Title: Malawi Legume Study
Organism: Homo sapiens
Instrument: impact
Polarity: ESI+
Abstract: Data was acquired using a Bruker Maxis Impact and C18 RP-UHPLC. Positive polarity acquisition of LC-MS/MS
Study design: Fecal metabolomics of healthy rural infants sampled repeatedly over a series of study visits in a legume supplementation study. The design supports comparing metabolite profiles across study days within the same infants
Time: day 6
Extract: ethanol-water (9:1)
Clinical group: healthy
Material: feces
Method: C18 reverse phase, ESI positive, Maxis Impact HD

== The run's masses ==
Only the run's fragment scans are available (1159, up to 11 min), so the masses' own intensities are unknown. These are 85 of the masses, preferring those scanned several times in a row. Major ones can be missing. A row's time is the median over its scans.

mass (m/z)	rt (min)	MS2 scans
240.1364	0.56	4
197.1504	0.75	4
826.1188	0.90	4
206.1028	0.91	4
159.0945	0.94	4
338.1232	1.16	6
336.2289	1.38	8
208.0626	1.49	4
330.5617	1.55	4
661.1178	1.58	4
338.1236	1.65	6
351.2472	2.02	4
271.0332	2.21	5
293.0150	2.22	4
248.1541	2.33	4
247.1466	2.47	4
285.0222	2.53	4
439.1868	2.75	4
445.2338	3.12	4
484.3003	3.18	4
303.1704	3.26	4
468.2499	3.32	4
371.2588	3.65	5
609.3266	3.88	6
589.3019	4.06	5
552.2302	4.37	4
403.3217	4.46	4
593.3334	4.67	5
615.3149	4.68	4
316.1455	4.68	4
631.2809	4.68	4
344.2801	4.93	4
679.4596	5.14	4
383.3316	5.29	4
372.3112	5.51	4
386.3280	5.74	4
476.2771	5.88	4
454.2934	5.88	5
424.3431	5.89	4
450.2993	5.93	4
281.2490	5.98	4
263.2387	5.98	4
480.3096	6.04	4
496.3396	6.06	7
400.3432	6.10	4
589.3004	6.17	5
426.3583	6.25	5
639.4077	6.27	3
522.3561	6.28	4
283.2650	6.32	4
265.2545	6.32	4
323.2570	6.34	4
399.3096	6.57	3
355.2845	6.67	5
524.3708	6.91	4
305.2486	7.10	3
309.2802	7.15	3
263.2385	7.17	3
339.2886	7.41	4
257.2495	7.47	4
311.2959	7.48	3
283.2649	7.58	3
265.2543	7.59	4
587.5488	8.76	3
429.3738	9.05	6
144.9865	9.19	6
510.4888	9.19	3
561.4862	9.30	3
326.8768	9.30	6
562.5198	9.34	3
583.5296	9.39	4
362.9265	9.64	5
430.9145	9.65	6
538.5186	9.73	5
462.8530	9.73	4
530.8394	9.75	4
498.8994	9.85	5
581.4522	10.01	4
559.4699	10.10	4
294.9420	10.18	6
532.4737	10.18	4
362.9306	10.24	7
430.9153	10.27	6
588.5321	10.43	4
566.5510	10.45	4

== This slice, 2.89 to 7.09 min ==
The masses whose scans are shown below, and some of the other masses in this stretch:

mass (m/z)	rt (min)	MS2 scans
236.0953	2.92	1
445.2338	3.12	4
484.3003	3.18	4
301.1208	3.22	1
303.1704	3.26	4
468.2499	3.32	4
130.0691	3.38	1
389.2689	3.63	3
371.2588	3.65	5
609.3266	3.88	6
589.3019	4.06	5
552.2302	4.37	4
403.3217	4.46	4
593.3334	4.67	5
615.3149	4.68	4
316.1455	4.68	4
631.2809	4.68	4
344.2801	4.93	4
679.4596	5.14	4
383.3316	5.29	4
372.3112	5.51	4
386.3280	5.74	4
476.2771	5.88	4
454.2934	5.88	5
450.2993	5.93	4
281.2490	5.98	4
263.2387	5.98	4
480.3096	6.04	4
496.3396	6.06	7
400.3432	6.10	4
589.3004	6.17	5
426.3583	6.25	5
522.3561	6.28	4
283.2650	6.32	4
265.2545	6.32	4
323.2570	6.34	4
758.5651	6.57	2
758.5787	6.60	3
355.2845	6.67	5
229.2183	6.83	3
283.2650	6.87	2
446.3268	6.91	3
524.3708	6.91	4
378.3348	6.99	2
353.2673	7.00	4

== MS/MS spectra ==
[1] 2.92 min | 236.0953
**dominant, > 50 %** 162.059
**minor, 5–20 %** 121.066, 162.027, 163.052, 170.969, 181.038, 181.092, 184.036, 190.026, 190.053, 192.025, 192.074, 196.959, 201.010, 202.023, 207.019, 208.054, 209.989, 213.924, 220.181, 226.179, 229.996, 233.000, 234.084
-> Best ion formula, uncertain: C9H18NO4S+. Estimated probability 0.55.
Possible structures for C9H17NO4S [M+H]+ (probability): ethyl 1-methylsulfonylpiperidine-4-carboxylate, CCOC(=O)C1CCN(S(C)(=O)=O)CC1 (29%); ethyl 1-methylsulfonylpiperidine-3-carboxylate, CCOC(=O)C1CCCN(S(C)(=O)=O)C1 (5%); none of these (66%)

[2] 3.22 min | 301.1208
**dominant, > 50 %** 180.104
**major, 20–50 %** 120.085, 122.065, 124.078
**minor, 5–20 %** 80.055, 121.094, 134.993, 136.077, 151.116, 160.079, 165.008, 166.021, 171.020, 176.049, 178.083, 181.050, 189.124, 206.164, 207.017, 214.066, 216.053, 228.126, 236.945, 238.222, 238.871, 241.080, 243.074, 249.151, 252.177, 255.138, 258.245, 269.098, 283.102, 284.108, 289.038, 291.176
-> Best ion formula, uncertain: C16H17N2O4+. A better scan would help confirm this. Some main peaks are unassigned, so the spectrum may be mixed.

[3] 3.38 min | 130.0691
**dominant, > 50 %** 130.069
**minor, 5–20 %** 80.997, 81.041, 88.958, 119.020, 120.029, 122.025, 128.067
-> Best ion formula, uncertain: C6H12NS+. A better scan would help confirm this.

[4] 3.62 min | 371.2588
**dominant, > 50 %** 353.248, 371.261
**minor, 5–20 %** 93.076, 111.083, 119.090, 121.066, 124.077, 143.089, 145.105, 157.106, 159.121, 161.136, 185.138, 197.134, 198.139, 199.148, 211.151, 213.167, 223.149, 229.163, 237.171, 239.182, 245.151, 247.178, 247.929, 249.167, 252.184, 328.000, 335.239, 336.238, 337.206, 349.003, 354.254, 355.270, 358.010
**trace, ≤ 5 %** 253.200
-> The ion is C24H35O3+. Estimated probability 0.99.

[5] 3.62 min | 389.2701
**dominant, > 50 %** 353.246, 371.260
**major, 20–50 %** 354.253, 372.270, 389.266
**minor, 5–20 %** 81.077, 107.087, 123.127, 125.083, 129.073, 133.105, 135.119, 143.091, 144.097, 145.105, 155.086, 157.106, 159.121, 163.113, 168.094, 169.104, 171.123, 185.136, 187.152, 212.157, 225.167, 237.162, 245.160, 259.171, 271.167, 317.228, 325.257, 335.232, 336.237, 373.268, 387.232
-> The ion is C24H37O4+. Estimated probability 1.00. Class: Steroids and steroid derivatives.
Possible structures (probability): 3,12-Diketocholanic acid, CC(CCC(=O)O)C1CCC2C3CCC4CC(=O)CCC4(C)C3CC(=O)C12C as [M+H]+ (10%); CC(CCC(=O)O)C1CCC2C3C(O)C(O)C4CC(O)CCC4(C)C3CC(O)C12C as [M+H-2H2O]+ (5%); 3beta,7alpha,12alpha-Trihydroxychol-5-en-24-oic Acid, CC(CCC(=O)O)C1CCC2C3C(O)C=C4CC(O)CCC4(C)C3CC(O)C12C as [M+H-H2O]+ (4%); none of these (81%)

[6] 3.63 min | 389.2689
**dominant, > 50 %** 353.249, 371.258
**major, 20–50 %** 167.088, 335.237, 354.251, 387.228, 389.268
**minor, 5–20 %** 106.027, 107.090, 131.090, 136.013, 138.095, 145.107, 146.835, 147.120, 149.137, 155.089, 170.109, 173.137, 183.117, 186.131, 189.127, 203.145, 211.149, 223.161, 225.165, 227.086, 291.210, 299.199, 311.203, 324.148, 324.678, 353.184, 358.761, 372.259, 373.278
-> The ion is C24H37O4+. Estimated probability 1.00. Class: Steroids and steroid derivatives.
Possible structures (probability): 3,12-Diketocholanic acid, CC(CCC(=O)O)C1CCC2C3CCC4CC(=O)CCC4(C)C3CC(=O)C12C as [M+H]+ (34%); 3beta-Hydroxy-11-oxo-5beta-chol-8-en-24-oic Acid, CC(CCC(=O)O)C1CCC2C3=C(C(=O)CC21C)C1(C)CCC(O)CC1CC3 as [M+H]+ (4%); 7-Ketodeoxycholic acid, CC(CCC(=O)O)C1CCC2C3C(=O)CC4CC(O)CCC4(C)C3CC(O)C12C as [M+H-H2O]+ (4%); none of these (58%)

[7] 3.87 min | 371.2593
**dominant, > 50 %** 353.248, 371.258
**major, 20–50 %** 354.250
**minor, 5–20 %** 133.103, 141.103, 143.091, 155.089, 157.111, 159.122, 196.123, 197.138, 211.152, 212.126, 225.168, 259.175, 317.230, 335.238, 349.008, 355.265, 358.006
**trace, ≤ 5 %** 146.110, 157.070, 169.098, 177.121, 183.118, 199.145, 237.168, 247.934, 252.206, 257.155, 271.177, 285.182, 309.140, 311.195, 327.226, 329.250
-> The ion is C24H35O3+. Estimated probability 0.98.

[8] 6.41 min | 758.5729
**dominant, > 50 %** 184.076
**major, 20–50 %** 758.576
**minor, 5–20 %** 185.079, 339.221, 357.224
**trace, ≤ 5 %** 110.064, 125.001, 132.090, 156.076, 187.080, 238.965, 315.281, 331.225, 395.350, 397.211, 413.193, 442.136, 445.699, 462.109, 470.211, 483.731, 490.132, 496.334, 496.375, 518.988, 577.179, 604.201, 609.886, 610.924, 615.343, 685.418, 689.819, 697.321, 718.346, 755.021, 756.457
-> Likely formula C42H80NO8P ([M+H]+, ion C42H81NO8P+). Estimated probability 0.93. Class: Glycerophospholipids.

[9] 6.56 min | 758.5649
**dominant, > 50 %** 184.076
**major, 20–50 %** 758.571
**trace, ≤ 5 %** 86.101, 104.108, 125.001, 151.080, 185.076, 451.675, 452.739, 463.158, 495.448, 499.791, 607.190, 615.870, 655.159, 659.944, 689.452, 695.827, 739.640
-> Likely formula C42H80NO8P ([M+H]+, ion C42H81NO8P+). Estimated probability 0.74. Class: Glycerophospholipids.

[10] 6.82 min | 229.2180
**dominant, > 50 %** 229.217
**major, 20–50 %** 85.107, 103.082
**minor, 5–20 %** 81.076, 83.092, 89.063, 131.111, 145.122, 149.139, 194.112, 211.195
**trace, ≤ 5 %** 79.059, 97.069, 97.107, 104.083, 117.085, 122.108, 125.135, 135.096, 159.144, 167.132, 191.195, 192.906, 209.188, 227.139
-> The ion is C14H29O2+. A better scan would help confirm this.

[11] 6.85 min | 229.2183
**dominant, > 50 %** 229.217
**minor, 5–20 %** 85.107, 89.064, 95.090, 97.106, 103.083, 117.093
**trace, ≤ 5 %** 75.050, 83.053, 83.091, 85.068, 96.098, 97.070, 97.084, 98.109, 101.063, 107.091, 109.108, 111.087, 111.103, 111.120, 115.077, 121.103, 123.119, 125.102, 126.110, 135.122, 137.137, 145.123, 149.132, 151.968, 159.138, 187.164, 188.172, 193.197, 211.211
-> Neutral losses: 2 H2O to 193.197. Best ion formula, uncertain: C14H29O2+. A better scan would help confirm this.

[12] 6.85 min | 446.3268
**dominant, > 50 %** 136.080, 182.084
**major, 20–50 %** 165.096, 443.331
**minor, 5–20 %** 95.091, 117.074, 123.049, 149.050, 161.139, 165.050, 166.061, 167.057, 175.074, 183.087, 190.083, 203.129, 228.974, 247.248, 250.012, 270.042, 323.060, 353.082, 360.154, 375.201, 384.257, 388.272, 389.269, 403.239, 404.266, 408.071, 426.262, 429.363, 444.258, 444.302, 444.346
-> The ion is C27H44NO4+. Some main peaks are unassigned, so the spectrum may be mixed.

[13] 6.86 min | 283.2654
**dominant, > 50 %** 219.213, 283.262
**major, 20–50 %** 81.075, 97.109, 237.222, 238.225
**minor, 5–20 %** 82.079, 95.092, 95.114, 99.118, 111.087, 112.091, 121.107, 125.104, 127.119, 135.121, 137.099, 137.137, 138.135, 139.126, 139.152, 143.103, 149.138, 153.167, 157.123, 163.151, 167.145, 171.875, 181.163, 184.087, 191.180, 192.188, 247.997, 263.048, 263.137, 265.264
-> Best ion formula, uncertain: C18H35O2+. A better scan would help confirm this. Some main peaks are unassigned, so the spectrum may be mixed.

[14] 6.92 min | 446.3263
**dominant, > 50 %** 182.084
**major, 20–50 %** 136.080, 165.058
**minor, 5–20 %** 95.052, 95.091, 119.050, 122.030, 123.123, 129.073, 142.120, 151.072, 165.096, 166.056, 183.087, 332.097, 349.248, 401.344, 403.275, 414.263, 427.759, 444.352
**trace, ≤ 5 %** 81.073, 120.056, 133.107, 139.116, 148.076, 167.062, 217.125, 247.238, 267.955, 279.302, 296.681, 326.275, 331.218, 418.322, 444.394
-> The ion is C27H44NO4+. Some main peaks are unassigned, so the spectrum may be mixed.

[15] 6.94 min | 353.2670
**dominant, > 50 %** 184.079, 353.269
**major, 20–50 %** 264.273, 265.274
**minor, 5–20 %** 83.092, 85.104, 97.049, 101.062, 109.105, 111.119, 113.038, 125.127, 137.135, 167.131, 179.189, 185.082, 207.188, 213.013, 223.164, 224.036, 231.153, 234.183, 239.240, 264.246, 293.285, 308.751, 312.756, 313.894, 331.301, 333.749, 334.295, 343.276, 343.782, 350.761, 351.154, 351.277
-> Best ion formula, uncertain: C21H37O4+. A better scan would help confirm this. Some main peaks are unassigned, so the spectrum may be mixed.

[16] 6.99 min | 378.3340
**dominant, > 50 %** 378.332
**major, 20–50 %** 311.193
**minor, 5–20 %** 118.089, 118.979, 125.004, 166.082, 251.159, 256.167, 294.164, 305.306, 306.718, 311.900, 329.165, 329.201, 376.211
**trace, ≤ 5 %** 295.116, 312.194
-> The ion is C22H45NNaO2+. This ion alone may not settle the call.

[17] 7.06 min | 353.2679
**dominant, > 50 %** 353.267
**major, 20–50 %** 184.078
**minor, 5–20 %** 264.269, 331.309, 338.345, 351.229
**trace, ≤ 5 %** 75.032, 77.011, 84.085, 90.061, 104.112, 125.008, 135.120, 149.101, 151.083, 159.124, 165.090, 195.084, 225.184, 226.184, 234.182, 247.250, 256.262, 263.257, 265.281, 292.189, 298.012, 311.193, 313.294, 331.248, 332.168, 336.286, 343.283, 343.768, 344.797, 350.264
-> Best ion formula, uncertain: C21H37O4+. A better scan would help confirm this.

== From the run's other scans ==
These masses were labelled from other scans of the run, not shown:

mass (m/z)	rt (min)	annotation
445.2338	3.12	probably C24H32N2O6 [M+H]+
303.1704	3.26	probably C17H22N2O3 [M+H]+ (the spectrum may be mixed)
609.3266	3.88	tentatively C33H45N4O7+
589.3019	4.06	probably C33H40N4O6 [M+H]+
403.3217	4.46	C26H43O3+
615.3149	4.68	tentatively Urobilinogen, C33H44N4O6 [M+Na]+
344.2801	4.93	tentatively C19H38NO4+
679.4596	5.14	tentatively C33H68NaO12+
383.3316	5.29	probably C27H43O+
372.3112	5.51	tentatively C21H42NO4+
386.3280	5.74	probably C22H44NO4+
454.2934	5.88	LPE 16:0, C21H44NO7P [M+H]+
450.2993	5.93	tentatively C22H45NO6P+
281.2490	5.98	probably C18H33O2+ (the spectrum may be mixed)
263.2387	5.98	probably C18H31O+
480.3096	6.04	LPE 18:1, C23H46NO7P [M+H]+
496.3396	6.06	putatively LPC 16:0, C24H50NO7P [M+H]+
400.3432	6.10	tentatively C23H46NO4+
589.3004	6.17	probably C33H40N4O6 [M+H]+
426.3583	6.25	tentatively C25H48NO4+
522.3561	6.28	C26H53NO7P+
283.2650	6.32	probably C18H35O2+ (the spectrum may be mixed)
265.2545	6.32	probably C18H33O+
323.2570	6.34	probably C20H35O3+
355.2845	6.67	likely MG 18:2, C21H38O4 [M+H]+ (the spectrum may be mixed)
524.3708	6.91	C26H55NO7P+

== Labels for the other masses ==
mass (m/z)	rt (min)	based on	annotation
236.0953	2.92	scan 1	tentatively C9H18NO4S+
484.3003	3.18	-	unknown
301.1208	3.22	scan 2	tentatively C16H17N2O4+ (the spectrum may be mixed)
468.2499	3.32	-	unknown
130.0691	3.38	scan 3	tentatively C6H12NS+
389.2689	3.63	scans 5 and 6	C24H37O4+
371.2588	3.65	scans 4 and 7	C24H35O3+
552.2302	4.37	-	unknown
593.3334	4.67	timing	probably [M+H]+ of the molecule that gives 615.3149 (tentatively Urobilinogen)
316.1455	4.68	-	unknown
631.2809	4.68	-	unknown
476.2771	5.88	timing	probably [M+Na]+ of the molecule that gives 454.2934 (LPE 16:0)
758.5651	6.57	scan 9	probably C42H80NO8P [M+H]+
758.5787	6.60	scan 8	probably C42H80NO8P [M+H]+
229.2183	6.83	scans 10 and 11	probably C14H29O2+
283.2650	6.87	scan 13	tentatively C18H35O2+ (the spectrum may be mixed)
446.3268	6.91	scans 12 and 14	probably C27H44NO4+ (the spectrum may be mixed)
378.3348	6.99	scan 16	probably C22H45NNaO2+
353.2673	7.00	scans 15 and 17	tentatively C21H37O4+ (the spectrum may be mixed)

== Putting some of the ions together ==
- At 4.68 min, 2 masses probably come from one molecule, tentatively Urobilinogen (C33H44N4O6): 615.3149 [M+Na]+ and 593.3334 [M+H]+.
- At 5.88 min, 2 masses probably come from one molecule, LPE 16:0 (C21H44NO7P): 454.2934 [M+H]+ and 476.2771 [M+Na]+.